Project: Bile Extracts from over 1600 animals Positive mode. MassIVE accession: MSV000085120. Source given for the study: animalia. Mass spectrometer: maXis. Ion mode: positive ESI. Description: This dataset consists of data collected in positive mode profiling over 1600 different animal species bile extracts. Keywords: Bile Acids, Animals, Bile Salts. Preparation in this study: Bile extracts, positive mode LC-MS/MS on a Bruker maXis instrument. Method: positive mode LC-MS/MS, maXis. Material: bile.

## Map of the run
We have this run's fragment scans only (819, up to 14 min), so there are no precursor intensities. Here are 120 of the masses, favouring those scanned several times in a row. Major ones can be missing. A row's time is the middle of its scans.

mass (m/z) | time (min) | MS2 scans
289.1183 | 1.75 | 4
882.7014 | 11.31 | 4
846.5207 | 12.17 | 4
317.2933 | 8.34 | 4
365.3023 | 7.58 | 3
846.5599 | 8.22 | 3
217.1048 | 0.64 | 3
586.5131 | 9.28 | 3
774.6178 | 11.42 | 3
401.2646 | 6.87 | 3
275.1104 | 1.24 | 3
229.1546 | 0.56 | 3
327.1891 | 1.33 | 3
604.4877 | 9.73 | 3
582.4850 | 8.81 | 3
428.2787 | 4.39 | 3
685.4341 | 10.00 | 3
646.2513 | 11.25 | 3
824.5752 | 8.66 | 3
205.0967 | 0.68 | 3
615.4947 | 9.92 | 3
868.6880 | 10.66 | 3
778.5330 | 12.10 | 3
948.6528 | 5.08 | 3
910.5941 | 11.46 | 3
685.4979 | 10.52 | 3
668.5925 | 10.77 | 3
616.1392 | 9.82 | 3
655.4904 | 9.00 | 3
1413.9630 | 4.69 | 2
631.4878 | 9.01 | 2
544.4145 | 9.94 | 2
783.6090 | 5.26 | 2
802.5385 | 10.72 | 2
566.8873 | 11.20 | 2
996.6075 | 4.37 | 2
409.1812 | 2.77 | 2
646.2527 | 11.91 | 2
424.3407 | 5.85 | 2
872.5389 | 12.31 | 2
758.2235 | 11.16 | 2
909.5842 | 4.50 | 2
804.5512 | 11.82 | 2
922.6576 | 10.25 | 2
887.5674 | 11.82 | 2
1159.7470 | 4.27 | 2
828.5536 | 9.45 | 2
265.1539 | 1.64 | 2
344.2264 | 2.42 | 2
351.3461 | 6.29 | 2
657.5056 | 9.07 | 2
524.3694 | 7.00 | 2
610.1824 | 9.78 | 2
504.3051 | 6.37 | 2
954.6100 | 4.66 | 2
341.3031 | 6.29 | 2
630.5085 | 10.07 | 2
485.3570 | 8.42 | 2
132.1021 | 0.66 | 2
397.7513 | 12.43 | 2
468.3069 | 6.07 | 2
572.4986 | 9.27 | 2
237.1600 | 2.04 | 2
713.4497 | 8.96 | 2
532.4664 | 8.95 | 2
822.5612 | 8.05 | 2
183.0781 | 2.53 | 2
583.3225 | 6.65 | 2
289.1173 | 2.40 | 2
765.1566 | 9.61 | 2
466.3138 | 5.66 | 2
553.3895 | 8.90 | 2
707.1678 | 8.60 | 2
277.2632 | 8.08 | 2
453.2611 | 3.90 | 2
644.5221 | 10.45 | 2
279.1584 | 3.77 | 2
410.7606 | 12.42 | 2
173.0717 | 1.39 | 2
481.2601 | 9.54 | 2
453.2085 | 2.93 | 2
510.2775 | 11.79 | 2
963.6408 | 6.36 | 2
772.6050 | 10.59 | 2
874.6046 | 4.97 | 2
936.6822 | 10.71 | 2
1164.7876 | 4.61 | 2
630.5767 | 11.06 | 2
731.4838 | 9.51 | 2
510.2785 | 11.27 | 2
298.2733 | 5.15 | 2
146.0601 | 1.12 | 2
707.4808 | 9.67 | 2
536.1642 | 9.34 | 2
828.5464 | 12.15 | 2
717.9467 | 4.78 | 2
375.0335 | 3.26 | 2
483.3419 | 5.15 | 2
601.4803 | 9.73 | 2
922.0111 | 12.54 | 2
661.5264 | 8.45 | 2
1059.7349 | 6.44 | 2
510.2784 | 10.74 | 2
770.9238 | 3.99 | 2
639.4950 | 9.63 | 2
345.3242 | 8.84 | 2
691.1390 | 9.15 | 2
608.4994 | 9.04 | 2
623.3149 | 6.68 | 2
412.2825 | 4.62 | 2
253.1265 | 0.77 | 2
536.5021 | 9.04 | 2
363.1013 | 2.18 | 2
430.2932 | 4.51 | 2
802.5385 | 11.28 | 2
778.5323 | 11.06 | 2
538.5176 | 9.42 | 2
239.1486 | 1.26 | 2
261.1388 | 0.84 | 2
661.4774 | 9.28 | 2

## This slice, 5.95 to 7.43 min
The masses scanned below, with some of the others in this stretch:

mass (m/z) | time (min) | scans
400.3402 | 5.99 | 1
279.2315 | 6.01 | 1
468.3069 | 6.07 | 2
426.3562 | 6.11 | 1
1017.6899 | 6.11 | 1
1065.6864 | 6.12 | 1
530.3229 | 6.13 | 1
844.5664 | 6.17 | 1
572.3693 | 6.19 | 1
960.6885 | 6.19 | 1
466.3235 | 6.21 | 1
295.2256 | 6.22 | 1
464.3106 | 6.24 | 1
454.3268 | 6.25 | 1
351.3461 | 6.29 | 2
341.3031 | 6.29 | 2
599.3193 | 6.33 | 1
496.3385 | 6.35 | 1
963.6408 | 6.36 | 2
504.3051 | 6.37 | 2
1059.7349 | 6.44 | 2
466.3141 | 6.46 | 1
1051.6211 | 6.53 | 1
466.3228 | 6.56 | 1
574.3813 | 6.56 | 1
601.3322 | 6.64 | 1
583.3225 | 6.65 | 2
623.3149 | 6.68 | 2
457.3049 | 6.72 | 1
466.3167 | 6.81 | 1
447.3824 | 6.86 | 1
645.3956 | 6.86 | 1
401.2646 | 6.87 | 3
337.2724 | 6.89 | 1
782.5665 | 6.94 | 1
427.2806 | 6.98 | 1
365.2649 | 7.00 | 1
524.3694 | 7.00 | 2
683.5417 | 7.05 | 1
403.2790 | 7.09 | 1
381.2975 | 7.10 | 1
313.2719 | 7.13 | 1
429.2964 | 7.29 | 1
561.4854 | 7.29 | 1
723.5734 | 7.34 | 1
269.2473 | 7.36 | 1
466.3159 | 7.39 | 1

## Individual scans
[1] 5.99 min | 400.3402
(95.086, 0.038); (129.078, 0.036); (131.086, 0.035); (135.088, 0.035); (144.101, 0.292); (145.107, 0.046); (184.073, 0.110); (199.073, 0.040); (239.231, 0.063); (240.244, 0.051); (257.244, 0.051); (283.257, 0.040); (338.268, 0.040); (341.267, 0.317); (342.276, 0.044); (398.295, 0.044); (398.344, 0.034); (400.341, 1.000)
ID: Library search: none. No confident formula. Neutral losses: C3H9N to 341.267. By mass alone: 95.086 C7H11+.

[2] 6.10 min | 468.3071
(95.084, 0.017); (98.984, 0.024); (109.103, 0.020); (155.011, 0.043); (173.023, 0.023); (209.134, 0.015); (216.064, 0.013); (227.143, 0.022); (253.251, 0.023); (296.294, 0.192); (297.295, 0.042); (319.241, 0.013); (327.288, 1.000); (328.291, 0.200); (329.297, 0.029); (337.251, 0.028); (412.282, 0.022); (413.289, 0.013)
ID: lysophosphatidylethanolamine; LPE 17:0; C22H46NO7P; [M+H]+. The spectrum gives chain length, not branching or attachment site.
Fragment ions: 296.294 C19H38NO+ | 327.288 C20H39O3+

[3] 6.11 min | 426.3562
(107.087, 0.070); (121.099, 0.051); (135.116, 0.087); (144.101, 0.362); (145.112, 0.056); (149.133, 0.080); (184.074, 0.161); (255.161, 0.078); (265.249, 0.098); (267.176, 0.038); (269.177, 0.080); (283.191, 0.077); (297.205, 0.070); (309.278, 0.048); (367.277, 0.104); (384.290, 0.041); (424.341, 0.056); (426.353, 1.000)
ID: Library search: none. Candidate ion formulas, none certain: C25H48NO4+ 0.68. The first would be C25H47NO4 as [M+H]+. If C25H48NO4+: assigned product ions: 309.278 C20H37O2+, 297.205 C17H29O4+, 283.191 C16H27O4+, 269.177 C15H25O4+, 255.161 C14H23O4+, 149.133 C11H17+, 144.101 C7H14NO2+, 135.116 C10H15+, 107.087 C8H11+.

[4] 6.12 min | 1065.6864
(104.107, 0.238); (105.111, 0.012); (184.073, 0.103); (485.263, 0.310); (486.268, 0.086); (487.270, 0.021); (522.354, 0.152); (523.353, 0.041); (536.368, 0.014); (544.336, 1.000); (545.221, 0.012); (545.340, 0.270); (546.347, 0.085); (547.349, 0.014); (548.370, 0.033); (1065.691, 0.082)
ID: Composition C52H104N2NaO14P2+; not identified further. Some main peaks are unassigned, so the spectrum may be mixed.

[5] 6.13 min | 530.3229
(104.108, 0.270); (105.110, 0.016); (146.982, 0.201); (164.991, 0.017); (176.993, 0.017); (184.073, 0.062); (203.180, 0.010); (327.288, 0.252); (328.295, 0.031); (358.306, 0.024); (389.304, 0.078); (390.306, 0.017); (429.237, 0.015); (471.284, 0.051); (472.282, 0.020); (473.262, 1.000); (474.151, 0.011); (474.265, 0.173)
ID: Composition C27H49NO7P+; not identified further. Likely class: Glycerophospholipids. This scan alone may not settle the call.
Fragment ions: 104.108 C5H14NO+ | 327.288 C20H39O3+ | 389.304 C25H41O3+ | 471.284 C25H44O6P+ | 473.262 C24H42O7P+

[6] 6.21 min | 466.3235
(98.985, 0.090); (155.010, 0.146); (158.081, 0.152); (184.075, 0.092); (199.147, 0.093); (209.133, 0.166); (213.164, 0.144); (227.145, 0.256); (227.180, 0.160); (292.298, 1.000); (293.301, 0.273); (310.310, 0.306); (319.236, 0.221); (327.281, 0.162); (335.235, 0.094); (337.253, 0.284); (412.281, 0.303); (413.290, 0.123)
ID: A weak lead: LPE O-18:1, C23H48NO6P, [M+H]+. This scan alone may not settle the call.
Fragment ions: 98.985 H4O4P+ | 155.010 C3H8O5P+ | 158.081 C7H12NO3+ | 199.147 C15H19+ | 209.133 C16H17+ | 213.164 C16H21+ | 227.180 C17H23+ | 292.298 C20H38N+ | 310.310 C20H40NO+ | 335.235 C17H36O4P+ | 412.281 C19H43NO6P+

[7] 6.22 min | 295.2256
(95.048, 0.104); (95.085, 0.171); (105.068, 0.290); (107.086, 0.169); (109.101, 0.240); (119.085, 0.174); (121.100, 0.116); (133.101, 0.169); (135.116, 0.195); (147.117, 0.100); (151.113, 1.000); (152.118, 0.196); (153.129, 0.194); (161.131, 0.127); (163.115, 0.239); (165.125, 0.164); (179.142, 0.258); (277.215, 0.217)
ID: Composition C18H31O3+; not identified further.
Fragment ions: 95.048 C6H7O+ | 95.085 C7H11+ | 105.068 C8H9+ | 107.086 C8H11+ | 109.101 C8H13+ | 119.085 C9H11+ | 121.100 C9H13+ | 133.101 C10H13+ | 135.116 C10H15+ | 147.117 C11H15+ | 161.131 C12H17+ | 179.142 C12H19O+ | 277.215 C18H29O2+

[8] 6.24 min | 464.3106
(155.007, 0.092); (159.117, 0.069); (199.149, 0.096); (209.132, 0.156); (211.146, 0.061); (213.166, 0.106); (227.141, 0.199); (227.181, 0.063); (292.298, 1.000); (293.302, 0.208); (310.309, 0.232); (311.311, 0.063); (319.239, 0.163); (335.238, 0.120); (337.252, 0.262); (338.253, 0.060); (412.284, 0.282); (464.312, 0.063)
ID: Likely the lipid LPE O-18:2 (C23H46NO6P, [M+H]+).
Fragment ions: 159.117 C12H15+ | 199.149 C15H19+ | 209.132 C16H17+ | 227.181 C17H23+ | 292.298 C20H38N+ | 310.309 C20H40NO+ | 319.239 C17H36O3P+ | 412.284 C19H43NO6P+ | 464.312 C23H47NO6P+ precursor

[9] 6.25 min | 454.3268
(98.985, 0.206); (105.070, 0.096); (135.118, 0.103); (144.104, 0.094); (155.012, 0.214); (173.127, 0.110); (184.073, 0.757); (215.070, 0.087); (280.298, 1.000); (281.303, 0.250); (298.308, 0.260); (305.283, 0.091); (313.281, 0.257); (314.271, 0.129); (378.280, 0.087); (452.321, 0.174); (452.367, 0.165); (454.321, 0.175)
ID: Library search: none. No confident formula. By mass alone: 135.118 C10H15+, 105.070 C8H9+.

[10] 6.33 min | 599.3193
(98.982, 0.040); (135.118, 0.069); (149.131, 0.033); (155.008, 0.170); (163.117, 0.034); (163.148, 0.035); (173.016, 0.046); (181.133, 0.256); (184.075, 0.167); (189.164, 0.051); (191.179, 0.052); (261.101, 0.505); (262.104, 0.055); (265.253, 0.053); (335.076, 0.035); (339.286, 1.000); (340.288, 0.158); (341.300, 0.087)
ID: A weak lead: LPI 18:1, C27H51O12P, [M+H]+.
Fragment ions: 135.118 C10H15+ | 189.164 C14H21+ | 191.179 C14H23+ | 265.253 C18H33O+ | 339.286 C21H39O3+

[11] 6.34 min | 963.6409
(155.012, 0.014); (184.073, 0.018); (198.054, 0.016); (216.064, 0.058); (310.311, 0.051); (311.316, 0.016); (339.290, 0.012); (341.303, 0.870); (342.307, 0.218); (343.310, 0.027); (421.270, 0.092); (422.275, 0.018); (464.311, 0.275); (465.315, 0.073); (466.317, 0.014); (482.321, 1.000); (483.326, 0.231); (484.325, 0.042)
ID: Composition C46H97N2O14P2+; not identified further.
Fragment ions: 310.311 C20H40NO+ | 341.303 C21H41O3+

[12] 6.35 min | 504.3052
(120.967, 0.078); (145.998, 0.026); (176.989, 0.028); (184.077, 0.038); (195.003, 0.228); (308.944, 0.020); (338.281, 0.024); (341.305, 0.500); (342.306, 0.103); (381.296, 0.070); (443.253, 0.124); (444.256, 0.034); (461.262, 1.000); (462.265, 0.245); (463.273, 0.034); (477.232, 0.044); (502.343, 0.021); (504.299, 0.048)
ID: [M+Na]+ of LPE 18:0, C23H48NO7P; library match, given at the level the spectrum supports. The spectrum gives chain length, not branching or attachment site.
Fragment ions: 120.967 C2H2O4P+ | 341.305 C21H41O3+ | 381.296 C21H42NaO4+ | 443.253 C21H41NaO6P+ | 461.262 C21H43NaO7P+ | 504.299 C23H48NNaO7P+ precursor

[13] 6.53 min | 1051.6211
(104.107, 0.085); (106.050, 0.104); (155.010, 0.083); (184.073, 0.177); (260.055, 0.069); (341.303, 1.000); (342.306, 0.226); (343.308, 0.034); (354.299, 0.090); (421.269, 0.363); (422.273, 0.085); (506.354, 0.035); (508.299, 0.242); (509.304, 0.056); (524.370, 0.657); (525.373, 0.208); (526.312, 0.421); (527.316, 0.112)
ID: Tentative composition C48H97N2O18P2+.
Fragment ions: 104.107 C5H14NO+ | 106.050 C3H8NO3+ | 184.073 C5H15NO4P+ | 341.303 C21H41O3+ | 354.299 C21H40NO3+

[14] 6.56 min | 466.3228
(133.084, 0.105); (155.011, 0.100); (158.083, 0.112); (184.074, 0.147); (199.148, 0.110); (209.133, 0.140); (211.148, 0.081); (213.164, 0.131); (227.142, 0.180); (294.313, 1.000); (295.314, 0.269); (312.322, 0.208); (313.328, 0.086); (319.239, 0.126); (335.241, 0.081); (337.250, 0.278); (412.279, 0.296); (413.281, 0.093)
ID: Tentative composition C23H49NO6P+. This scan alone may not settle the call.
Fragment ions: 199.148 C15H19+ | 209.133 C16H17+ | 211.148 C16H19+ | 213.164 C16H21+ | 294.313 C20H40N+ | 312.322 C20H42NO+ | 319.239 C17H36O3P+ | 337.250 C17H38O4P+ | 412.279 C19H43NO6P+

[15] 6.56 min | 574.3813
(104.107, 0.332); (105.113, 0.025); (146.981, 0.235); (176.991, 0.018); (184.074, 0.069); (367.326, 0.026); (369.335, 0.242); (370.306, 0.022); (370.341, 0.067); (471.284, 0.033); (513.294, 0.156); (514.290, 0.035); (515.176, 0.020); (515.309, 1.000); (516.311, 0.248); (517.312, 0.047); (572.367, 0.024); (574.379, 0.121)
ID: C28H58NNaO7P+; most likely C28H58NO7P as [M+Na]+. No structure assigned.
Fragment ions: 104.107 C5H14NO+ | 146.981 C2H5NaO4P+ | 369.335 C23H45O3+ | 515.309 C25H49NaO7P+ | 574.379 C28H58NNaO7P+ precursor

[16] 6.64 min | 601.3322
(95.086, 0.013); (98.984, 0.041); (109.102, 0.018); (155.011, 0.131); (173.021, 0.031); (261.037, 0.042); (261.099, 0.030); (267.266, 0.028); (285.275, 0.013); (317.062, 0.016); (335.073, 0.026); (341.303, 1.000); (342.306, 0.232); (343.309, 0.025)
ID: Likely the lipid LPI 18:0 (C27H53O12P, [M+H]+).
Fragment ions: 98.984 H4O4P+ | 341.303 C21H41O3+

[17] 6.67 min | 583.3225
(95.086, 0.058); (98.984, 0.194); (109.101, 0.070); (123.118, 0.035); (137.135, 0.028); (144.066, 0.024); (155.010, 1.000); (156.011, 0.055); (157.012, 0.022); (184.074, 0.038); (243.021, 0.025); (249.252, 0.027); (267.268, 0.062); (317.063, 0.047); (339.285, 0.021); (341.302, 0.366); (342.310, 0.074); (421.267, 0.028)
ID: Appears at about the same time as scan 16, and the two masses fit one molecule, C27H53O12P, as [M+H]+ there and [M+H-H2O]+ here. Likely the lipid LPI 18:0 (C27H53O12P, [M+H-H2O]+).
Fragment ions: 95.086 C7H11+ | 98.984 H4O4P+ | 109.101 C8H13+ | 155.010 C3H8O5P+ | 267.268 C18H35O+ | 341.302 C21H41O3+

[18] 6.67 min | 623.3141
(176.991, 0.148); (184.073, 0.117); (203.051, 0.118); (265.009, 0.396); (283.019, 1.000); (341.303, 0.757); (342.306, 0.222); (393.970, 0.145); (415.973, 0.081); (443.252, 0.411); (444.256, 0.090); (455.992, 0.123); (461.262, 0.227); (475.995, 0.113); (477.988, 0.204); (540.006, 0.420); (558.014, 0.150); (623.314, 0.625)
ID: Appears at about the same time as scan 16, and the two masses fit one molecule, C27H53O12P, as [M+H]+ there and [M+Na]+ here. Likely the lipid PI O-18:0 (C27H53O12P, [M+Na]+).
Fragment ions: 176.991 C3H7NaO5P+ | 341.303 C21H41O3+ | 443.252 C21H41NaO6P+ | 461.262 C21H43NaO7P+ | 623.314 C27H53NaO12P+ precursor

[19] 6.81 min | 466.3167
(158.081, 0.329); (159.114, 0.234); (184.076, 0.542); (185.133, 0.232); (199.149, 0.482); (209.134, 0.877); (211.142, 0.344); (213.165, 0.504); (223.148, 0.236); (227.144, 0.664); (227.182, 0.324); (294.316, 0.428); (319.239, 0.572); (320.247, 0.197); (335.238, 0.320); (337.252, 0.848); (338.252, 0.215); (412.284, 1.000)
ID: Tentative: glycocholic acid (C26H43NO6, [M+H]+), CC(CCC(=O)NCC(=O)O)C1CCC2C3C(O)CC4CC(O)CCC4(C)C3CC(O)C12C, or a close isomer.
Fragment ions: 158.081 C7H12NO3+ | 185.133 C14H17+ | 199.149 C15H19+ | 209.134 C16H17+ | 213.165 C16H21+ | 223.148 C17H19+ | 227.144 C16H19O+ | 319.239 C24H31+ | 337.252 C24H33O+ | 412.284 C26H38NO3+

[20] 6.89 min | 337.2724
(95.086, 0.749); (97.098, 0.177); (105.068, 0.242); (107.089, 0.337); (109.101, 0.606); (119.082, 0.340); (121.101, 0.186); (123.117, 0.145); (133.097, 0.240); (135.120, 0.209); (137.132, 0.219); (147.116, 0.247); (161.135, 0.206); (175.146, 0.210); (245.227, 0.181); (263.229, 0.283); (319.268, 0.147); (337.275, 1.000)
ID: Composition C21H37O3+; not identified further.

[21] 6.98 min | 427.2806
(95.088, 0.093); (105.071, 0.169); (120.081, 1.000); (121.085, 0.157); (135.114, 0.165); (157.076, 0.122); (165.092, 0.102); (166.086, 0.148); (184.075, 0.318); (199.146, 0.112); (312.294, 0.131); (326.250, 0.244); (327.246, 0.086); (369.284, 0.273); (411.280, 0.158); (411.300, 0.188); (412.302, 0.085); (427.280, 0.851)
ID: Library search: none. No confident formula. By mass alone: 120.081 C8H10N+, 105.071 C8H9+. Commonly read as 120.081 (phenylalanine immonium), though other structures fit.

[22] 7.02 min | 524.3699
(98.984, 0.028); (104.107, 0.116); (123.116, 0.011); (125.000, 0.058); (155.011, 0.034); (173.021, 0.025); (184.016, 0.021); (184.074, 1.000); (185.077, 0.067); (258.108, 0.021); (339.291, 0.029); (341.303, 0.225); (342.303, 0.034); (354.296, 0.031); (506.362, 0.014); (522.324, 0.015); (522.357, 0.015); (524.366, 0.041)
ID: Fragments are those of a lysophosphatidylcholine. Mass fits LPC 18:0, C26H54NO7P, as [M+H]+. Branching and the place of the chain on the backbone are not determined.
Fragment ions: 104.107 C5H14NO+ | 125.000 C2H6O4P+ | 341.303 C21H41O3+ | 524.366 C26H55NO7P+ precursor

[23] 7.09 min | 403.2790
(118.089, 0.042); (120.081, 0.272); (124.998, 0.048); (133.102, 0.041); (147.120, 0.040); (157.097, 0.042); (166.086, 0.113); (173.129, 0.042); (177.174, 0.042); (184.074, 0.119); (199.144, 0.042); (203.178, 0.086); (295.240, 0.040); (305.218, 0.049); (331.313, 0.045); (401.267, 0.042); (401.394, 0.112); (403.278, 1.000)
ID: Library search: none. Candidate ion formulas, none certain: C20H39N2O6+ 0.14. By mass alone: 120.081 C8H10N+. Commonly read as 120.081 (phenylalanine immonium), though other structures fit.

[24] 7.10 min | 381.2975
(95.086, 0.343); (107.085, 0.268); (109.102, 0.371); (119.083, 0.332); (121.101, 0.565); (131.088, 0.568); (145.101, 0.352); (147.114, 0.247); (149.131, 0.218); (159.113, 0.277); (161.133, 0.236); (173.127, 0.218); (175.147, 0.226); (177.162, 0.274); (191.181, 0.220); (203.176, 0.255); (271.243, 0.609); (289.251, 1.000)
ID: Tentative composition C23H41O4+.
Fragment ions: 95.086 C7H11+ | 107.085 C8H11+ | 109.102 C8H13+ | 121.101 C9H13+ | 145.101 C11H13+ | 149.131 C11H17+ | 161.133 C12H17+ | 175.147 C13H19+ | 177.162 C13H21+ | 271.243 C20H31+ | 289.251 C20H33O+

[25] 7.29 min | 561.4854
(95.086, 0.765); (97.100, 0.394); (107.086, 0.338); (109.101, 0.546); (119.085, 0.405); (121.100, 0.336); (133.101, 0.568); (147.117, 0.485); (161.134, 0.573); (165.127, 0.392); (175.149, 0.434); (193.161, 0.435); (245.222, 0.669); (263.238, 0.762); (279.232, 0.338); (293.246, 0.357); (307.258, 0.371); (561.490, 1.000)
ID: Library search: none. Candidate ion formulas, none certain: C31H65N2O6+ 0.12. By mass alone: 147.117 C11H15+, 133.101 C10H13+, 107.086 C8H11+, 97.100 C7H13+, 95.086 C7H11+.

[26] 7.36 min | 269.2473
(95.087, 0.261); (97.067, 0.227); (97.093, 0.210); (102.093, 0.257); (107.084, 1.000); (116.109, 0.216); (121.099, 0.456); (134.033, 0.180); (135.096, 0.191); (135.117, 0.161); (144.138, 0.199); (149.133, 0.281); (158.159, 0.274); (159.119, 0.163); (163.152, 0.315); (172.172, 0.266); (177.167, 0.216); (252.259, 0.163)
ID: Tentative composition C17H33O2+. Some main peaks are unassigned, so the spectrum may be mixed.

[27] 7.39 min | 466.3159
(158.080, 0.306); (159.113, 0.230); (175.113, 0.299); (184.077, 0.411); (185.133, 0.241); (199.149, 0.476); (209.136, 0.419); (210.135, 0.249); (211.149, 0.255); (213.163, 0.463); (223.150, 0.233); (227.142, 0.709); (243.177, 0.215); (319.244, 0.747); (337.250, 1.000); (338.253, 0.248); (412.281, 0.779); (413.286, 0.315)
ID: Level 3: C26H43NO6 | [M+H]+ | glycocholic acid or isomer | CC(CCC(=O)NCC(=O)O)C1CCC2C3C(O)CC4CC(O)CCC4(C)C3CC(O)C12C.
Fragment ions: 158.080 C7H12NO3+ | 185.133 C14H17+ | 199.149 C15H19+ | 209.136 C9H21O5+ | 211.149 C16H19+ | 213.163 C16H21+ | 223.150 C17H19+ | 227.142 C16H19O+ | 319.244 C24H31+ | 337.250 C24H33O+

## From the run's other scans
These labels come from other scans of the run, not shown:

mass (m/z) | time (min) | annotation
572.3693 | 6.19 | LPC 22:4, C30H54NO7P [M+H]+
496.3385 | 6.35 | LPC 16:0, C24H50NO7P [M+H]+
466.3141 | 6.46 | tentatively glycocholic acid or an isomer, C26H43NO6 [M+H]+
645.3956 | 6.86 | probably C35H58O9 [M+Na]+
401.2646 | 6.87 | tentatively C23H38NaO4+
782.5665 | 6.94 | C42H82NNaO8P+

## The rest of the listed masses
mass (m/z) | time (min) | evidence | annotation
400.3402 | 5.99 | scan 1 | no label
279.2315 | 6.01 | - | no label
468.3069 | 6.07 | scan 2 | LPE 17:0, C22H46NO7P [M+H]+
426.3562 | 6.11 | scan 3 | no label
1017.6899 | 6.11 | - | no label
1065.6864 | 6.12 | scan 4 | probably C52H104N2NaO14P2+ (the spectrum may be mixed)
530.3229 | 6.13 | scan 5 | probably C27H49NO7P+
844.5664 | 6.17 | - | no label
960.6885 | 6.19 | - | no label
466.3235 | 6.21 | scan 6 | tentatively LPE O-18:1, C23H48NO6P [M+H]+
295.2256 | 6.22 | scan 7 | C18H31O3+
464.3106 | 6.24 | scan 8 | likely LPE O-18:2, C23H46NO6P [M+H]+
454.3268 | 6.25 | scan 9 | no label
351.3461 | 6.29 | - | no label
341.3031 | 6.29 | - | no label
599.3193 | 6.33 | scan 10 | tentatively LPI 18:1, C27H51O12P [M+H]+
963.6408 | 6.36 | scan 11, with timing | probably [2M+H]+ of the molecule that gives 504.3051 (putatively LPE 18:0)
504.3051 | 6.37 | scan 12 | putatively LPE 18:0, C23H48NO7P [M+Na]+
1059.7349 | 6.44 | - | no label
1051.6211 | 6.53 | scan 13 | tentatively C48H97N2O18P2+
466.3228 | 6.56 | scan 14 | tentatively C23H49NO6P+
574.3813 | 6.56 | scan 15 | probably C28H58NO7P [M+Na]+
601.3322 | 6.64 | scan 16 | likely LPI 18:0, C27H53O12P [M+H]+
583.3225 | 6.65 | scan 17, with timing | probably [M+H-H2O]+ of the molecule that gives 601.3322 (likely LPI 18:0)
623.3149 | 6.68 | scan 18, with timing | probably [M+Na]+ of the molecule that gives 601.3322 (likely LPI 18:0)
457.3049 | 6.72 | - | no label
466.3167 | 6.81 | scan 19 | tentatively glycocholic acid or an isomer, C26H43NO6 [M+H]+
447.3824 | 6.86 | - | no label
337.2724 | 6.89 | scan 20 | probably C21H37O3+
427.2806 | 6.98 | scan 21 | no label
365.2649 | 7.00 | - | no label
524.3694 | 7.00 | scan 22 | LPC 18:0, C26H54NO7P [M+H]+
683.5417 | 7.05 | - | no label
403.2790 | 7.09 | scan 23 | no label
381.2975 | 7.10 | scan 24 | tentatively C23H41O4+
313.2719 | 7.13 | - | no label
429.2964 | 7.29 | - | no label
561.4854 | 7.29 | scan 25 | no label
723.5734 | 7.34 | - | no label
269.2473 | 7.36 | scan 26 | tentatively C17H33O2+ (the spectrum may be mixed)
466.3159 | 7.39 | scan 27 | tentatively glycocholic acid or an isomer, C26H43NO6 [M+H]+

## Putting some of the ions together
- At 6.37 min, 2 masses probably come from one molecule, putatively LPE 18:0 (C23H48NO7P): 504.3051 [M+Na]+ and 963.6408 [2M+H]+.
- At 6.64 min, 3 masses probably come from one molecule, likely LPI 18:0 (C27H53O12P): 601.3322 [M+H]+, 623.3149 [M+Na]+ and 583.3225 [M+H-H2O]+.